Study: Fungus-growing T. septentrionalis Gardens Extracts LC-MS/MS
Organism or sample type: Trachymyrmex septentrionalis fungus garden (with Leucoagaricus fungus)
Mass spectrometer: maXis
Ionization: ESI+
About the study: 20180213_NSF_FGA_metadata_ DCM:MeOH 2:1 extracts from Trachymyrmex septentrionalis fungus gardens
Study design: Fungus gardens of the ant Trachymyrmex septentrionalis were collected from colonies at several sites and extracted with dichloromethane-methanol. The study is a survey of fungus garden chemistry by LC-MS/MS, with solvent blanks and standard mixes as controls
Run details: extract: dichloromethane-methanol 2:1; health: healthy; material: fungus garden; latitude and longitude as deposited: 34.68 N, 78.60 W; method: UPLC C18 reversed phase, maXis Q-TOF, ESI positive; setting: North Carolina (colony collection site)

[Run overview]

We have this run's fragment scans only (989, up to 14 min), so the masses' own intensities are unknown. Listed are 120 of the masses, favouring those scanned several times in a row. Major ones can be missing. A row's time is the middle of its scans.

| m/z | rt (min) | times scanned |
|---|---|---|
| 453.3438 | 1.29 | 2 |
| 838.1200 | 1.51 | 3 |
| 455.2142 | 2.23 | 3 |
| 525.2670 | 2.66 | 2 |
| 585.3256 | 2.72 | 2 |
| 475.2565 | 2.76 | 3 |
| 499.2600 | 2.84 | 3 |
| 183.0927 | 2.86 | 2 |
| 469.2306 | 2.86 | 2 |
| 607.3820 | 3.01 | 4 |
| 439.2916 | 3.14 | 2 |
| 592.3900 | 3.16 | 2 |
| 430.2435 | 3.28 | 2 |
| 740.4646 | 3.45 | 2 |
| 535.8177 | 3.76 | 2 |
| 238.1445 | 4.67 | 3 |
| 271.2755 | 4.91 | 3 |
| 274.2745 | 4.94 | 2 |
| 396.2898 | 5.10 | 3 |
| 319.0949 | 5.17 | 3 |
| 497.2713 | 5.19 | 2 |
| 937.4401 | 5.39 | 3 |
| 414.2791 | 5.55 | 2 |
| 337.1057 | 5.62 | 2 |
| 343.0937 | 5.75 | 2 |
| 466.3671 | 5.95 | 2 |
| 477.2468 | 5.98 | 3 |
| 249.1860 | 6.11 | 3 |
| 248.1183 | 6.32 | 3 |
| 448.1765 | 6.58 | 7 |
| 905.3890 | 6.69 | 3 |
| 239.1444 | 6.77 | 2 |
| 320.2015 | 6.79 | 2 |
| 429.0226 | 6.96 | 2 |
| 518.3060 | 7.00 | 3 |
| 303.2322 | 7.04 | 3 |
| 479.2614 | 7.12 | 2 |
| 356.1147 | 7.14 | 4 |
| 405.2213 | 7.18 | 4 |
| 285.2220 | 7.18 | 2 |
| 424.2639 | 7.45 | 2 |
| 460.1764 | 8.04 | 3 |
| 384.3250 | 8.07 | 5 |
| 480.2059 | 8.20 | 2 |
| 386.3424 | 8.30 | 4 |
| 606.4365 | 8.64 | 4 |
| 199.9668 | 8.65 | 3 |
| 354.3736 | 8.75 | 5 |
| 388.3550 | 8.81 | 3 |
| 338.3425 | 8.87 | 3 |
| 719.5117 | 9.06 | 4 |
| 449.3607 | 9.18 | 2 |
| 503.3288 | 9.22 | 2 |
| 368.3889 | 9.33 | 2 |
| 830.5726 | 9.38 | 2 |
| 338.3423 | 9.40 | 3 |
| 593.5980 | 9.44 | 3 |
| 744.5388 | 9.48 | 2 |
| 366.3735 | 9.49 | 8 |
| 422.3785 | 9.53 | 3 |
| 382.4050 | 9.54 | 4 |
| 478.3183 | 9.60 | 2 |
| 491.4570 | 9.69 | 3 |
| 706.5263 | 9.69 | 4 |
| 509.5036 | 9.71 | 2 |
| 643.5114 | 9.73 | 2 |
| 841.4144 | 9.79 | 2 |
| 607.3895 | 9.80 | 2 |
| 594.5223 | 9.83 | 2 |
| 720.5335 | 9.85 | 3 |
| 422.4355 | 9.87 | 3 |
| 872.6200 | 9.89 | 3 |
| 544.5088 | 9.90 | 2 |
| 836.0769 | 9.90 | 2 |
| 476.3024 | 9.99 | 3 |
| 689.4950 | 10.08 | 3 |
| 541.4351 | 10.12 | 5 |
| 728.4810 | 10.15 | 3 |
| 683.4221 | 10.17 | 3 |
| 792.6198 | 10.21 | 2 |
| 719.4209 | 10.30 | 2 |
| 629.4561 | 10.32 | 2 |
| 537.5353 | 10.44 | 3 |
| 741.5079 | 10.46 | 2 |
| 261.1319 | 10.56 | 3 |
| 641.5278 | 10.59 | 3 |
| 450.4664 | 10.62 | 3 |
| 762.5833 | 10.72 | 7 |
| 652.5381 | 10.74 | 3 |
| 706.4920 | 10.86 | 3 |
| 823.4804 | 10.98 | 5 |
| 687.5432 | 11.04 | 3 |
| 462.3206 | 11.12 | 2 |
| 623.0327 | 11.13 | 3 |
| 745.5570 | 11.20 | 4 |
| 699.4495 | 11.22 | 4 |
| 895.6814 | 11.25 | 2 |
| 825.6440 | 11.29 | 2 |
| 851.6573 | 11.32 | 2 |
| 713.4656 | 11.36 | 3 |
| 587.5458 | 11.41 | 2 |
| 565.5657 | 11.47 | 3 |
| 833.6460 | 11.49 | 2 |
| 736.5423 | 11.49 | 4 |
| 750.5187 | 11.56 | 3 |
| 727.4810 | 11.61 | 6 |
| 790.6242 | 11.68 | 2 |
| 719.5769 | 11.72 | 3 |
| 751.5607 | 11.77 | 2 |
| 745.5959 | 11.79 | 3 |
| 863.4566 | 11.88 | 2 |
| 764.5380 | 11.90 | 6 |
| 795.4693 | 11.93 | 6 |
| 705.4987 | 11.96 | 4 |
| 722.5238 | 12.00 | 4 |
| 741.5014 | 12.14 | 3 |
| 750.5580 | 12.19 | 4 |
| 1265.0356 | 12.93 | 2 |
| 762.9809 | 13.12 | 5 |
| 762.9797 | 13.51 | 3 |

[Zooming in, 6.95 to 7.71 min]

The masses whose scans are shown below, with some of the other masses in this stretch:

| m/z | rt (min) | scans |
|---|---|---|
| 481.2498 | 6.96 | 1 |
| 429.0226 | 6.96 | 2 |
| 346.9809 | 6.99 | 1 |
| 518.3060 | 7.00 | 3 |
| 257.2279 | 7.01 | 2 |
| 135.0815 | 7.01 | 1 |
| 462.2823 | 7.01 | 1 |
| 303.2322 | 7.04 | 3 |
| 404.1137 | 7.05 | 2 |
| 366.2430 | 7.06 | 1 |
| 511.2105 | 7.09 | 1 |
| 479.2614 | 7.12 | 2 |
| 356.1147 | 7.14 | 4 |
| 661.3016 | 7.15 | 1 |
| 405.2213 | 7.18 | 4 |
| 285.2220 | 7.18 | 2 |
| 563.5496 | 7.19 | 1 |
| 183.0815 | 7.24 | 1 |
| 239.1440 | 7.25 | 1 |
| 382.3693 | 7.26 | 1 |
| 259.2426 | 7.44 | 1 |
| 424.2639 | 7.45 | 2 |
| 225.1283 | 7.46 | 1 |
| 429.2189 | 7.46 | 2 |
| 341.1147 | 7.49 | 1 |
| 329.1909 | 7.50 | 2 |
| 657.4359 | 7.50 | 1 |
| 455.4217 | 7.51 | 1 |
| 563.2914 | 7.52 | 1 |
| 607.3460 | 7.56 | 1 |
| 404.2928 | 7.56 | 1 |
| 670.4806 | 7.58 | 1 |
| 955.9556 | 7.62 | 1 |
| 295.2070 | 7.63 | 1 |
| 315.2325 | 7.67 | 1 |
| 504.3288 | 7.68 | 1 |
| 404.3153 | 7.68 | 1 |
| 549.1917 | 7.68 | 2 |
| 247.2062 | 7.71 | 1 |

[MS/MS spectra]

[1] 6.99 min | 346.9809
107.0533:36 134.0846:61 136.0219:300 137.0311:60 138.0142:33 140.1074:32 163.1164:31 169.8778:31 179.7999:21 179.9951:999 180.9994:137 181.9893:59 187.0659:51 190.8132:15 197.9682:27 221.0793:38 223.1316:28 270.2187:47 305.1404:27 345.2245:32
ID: Tentative formulas, best first: C10H7N2O10S+, score 0.09. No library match.

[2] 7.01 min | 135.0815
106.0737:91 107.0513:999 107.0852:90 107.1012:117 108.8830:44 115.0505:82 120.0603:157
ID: Precursor loses C2H4 to 107.0513. Tentative composition C9H11O+. This scan alone may not settle the call. Some main peaks are unassigned, so the spectrum may be mixed.

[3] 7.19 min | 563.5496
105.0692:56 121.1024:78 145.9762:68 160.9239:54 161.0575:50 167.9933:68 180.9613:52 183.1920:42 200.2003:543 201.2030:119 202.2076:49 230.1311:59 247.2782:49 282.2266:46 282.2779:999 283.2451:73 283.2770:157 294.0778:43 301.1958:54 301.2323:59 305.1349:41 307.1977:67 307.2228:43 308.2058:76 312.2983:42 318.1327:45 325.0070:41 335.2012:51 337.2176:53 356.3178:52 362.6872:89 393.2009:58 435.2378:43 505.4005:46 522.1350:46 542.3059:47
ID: Tentative composition C36H71N2O2+. Confidence 0.54.

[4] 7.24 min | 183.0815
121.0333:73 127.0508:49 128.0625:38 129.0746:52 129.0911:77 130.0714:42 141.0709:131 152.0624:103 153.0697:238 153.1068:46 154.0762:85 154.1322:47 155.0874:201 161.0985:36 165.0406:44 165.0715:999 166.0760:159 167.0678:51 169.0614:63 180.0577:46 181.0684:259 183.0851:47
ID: Precursor loses H2O to 165.0715, CO to 155.0874, C2H2O to 141.0709. Small ions: 141.0709 C11H9+. Formula: undetermined. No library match.

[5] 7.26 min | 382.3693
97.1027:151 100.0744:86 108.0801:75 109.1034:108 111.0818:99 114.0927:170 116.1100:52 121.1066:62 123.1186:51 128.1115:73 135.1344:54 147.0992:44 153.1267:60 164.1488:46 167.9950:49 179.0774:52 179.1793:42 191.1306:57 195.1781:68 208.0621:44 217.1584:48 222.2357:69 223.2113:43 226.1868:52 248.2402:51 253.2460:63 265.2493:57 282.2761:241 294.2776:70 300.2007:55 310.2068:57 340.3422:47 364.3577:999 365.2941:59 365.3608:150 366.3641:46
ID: Precursor loses H2O to 364.3577. Tentative composition C24H48NO2+. Confidence 0.68.

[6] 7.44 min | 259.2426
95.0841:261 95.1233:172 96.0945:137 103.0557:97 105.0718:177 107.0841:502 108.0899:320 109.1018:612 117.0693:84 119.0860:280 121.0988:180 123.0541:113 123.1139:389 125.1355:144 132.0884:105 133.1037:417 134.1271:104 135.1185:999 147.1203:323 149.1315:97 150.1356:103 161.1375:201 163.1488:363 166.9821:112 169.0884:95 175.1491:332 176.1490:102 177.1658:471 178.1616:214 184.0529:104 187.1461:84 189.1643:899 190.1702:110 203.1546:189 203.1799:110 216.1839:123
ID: Precursor loses C4H8 to 203.1799. Ion formula C19H31+; adduct and structure open. Some main peaks are unassigned, so the spectrum may be mixed.

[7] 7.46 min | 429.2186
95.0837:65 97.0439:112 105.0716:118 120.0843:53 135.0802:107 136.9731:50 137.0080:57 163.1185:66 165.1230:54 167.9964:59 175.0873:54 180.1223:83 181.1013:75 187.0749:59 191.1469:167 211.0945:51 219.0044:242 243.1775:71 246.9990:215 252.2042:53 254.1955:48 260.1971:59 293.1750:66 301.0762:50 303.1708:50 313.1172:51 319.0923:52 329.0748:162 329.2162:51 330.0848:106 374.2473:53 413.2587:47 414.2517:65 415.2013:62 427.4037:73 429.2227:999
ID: Tentative composition C30H30NaO+. Another ion of the same compound would help confirm this. Some main peaks are unassigned, so the spectrum may be mixed.

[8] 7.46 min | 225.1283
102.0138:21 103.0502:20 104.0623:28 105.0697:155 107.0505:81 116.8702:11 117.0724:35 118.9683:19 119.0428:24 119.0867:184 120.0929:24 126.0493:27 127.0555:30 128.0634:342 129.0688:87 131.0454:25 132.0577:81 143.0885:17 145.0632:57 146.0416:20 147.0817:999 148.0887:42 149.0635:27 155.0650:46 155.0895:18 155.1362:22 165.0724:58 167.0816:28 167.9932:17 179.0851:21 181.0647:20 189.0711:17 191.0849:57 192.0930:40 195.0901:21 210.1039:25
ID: Precursor loses C6H6 to 147.0817. Fragment formulas: 147.0817 C10H11O+, 119.0867 C9H11+, 107.0505 C7H7O+, 105.0697 C8H9+. C16H17O+; most likely C16H16O as [M+H]+. No structure assigned. Confidence 0.86.

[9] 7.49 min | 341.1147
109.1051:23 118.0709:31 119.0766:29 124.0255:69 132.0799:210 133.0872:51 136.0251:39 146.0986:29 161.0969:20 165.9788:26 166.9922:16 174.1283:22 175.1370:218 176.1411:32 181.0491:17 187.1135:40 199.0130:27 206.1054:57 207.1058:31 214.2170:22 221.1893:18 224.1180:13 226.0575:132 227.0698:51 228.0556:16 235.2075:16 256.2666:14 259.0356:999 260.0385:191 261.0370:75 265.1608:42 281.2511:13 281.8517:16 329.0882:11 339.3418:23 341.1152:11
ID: C19H21N2S2+; most likely C19H20N2S2 as [M+H]+. No structure assigned. This scan alone may not settle the call. Confidence 0.83.

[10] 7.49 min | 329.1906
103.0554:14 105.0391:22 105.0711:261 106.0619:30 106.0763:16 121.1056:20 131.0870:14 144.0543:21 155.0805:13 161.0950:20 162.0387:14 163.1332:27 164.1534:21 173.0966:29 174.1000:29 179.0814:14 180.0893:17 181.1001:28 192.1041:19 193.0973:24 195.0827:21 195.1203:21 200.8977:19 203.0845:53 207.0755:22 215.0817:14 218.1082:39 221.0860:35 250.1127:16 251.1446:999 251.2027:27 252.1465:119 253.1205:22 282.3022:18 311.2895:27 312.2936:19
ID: Precursor loses C6H6 to 251.1446. Small ions: 105.0711 C8H9+. Formula: undetermined. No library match.

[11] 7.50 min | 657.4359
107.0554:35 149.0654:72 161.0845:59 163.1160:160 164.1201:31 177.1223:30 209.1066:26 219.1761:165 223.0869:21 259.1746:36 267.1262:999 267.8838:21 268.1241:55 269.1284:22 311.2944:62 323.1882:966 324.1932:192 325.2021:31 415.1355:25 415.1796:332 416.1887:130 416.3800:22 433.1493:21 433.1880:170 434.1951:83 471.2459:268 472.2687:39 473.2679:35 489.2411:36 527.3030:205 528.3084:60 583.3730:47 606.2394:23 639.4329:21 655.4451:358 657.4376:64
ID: Tentative composition C39H61O8+. This scan alone may not settle the call. Some main peaks are unassigned, so the spectrum may be mixed.

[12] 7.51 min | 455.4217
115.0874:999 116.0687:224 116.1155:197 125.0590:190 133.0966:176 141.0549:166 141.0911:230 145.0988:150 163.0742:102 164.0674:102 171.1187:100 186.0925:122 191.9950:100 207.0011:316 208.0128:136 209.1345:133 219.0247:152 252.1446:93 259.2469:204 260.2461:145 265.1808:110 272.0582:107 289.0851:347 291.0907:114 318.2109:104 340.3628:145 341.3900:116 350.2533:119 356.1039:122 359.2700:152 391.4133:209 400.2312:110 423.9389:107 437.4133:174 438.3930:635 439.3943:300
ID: Precursor loses H2O to 437.4133. [M+H]+ of C27H54N2O3; a weak lead is 5-amino-2-(docosanoylamino)pentanoic acid, CCCCCCCCCCCCCCCCCCCCCC(=O)NC(CCCN)C(=O)O or something close to it.

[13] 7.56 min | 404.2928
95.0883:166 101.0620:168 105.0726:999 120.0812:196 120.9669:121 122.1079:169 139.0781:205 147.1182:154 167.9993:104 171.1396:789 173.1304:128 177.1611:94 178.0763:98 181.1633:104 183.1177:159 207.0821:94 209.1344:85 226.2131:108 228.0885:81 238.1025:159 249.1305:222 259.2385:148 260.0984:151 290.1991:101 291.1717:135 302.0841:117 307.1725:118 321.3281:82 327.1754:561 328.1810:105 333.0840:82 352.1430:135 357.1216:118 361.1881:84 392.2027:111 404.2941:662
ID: Tentative composition C26H39NNaO+. Another ion of the same compound would help confirm this. Some main peaks are unassigned, so the spectrum may be mixed.

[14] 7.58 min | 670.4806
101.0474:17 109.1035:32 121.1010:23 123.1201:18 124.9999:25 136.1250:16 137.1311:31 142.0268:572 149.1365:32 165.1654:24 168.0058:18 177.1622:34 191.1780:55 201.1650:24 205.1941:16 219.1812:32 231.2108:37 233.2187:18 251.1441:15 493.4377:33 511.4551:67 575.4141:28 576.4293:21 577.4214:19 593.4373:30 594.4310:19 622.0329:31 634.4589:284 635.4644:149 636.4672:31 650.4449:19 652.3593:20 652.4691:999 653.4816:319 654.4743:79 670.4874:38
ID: Precursor loses H2O to 652.4691, 2 H2O to 634.4589. Formula: undetermined. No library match.

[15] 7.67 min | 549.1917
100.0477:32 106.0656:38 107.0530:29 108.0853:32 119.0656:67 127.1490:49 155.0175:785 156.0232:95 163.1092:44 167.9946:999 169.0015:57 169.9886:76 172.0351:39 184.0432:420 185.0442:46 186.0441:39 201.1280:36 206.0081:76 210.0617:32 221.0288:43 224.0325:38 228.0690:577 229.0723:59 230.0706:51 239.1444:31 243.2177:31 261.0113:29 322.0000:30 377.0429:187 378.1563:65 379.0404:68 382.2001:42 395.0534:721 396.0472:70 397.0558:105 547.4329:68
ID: Fragments: 395.0534 C17H19N2O3S3+, 167.9946 C7H6NS2+, 155.0175 C7H7O2S+. C27H37N2O4S3+; most likely C27H36N2O4S3 as [M+H]+. No structure assigned. Confidence 0.77.

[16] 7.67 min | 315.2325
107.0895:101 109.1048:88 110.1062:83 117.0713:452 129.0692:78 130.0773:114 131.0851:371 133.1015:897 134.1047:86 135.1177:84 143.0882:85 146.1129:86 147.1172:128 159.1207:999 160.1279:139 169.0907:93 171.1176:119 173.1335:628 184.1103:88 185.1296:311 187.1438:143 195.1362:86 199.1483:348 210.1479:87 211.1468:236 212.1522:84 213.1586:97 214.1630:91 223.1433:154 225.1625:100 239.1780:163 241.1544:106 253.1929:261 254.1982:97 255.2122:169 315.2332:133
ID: Precursor loses C2H4O2 to 255.2122. Fragment formulas: 173.1335 C13H17+, 133.1015 C10H13+. C21H31O2+; most likely C21H30O2 as [M+H]+. No structure assigned. Confidence 0.92. Class: Prenol lipids.
Possible structures for C21H30O2 [M+H]+ (probability): Methyl dehydroabietate, COC(=O)C1(C)CCCC2(C)c3ccc(C(C)C)cc3CCC12 (0.45); other (0.55)

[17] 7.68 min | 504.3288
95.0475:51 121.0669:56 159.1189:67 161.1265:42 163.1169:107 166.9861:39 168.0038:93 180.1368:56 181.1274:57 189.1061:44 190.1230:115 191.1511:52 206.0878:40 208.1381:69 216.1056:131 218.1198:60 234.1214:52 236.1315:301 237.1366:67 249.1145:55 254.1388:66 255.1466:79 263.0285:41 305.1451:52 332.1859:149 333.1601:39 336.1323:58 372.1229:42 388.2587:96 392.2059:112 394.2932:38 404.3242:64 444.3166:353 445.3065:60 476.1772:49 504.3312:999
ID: Ion formula C27H47NNaO6+; adduct and structure open. This scan alone may not settle the call.

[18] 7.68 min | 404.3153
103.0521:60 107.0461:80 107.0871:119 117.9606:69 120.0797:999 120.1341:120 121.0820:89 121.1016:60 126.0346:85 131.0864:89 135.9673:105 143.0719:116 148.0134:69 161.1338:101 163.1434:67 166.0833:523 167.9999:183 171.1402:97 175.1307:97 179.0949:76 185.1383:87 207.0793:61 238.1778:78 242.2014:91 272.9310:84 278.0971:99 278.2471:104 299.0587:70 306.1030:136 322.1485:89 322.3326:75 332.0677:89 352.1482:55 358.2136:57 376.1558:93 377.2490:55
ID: Assigned ions: 278.2471 C18H32NO+, 120.0797 C8H10N+. Likely Phe-C16:0, CCCCCCCCCCCCCCCC(=O)NC(Cc1ccccc1)C(=O)O or a close isomer (C25H41NO3, [M+H]+). Confidence 0.74. Class: Carboxylic acids and derivatives.
Possible structures for C25H41NO3 [M+H]+ (probability): Phe-C16:0, CCCCCCCCCCCCCCCC(=O)NC(Cc1ccccc1)C(=O)O (0.43); other (0.57)

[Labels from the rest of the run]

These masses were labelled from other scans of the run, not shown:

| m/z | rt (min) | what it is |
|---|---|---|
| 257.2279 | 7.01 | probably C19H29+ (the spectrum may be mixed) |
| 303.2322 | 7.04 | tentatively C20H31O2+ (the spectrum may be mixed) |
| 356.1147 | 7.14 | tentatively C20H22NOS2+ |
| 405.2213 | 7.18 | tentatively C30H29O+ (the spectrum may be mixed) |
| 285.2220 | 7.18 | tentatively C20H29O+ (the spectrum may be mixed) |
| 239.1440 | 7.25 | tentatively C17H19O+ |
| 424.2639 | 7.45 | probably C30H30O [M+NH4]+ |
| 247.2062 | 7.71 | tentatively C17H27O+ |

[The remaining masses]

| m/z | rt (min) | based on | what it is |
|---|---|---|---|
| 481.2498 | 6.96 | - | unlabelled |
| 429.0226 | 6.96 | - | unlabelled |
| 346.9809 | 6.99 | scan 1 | unlabelled |
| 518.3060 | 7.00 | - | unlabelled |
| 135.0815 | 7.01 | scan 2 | tentatively C9H11O+ (the spectrum may be mixed) |
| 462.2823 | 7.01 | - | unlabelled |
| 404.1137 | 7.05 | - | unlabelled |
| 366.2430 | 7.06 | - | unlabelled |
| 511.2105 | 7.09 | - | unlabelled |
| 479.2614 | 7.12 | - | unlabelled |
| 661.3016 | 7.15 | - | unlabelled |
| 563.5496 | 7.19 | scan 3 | tentatively C36H71N2O2+ |
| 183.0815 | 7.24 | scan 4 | unlabelled |
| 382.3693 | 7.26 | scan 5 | tentatively C24H48NO2+ |
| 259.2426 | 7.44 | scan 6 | probably C19H31+ (the spectrum may be mixed) |
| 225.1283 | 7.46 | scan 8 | probably C16H16O [M+H]+ |
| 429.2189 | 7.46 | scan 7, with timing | probably [M+Na]+ of the molecule that gives 424.2639 (C30H30O) |
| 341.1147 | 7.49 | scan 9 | probably C19H20N2S2 [M+H]+ |
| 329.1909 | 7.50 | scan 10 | unlabelled |
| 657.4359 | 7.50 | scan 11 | tentatively C39H61O8+ (the spectrum may be mixed) |
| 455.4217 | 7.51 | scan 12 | tentatively 5-amino-2-(docosanoylamino)pentanoic acid or an isomer, C27H54N2O3 [M+H]+ |
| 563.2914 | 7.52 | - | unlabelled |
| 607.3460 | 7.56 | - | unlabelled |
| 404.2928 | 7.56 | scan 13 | tentatively C26H39NNaO+ (the spectrum may be mixed) |
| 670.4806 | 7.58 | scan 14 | unlabelled |
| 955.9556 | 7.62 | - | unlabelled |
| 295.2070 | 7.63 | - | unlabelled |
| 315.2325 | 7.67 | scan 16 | probably C21H30O2 [M+H]+ |
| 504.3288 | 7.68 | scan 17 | probably C27H47NNaO6+ |
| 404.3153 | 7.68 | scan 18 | likely Phe-C16:0 or an isomer, C25H41NO3 [M+H]+ |
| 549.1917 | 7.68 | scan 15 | probably C27H36N2O4S3 [M+H]+ |

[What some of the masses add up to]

- At 7.45 min, 2 masses probably come from one molecule, C30H30O: 424.2639 [M+NH4]+ and 429.2189 [M+Na]+.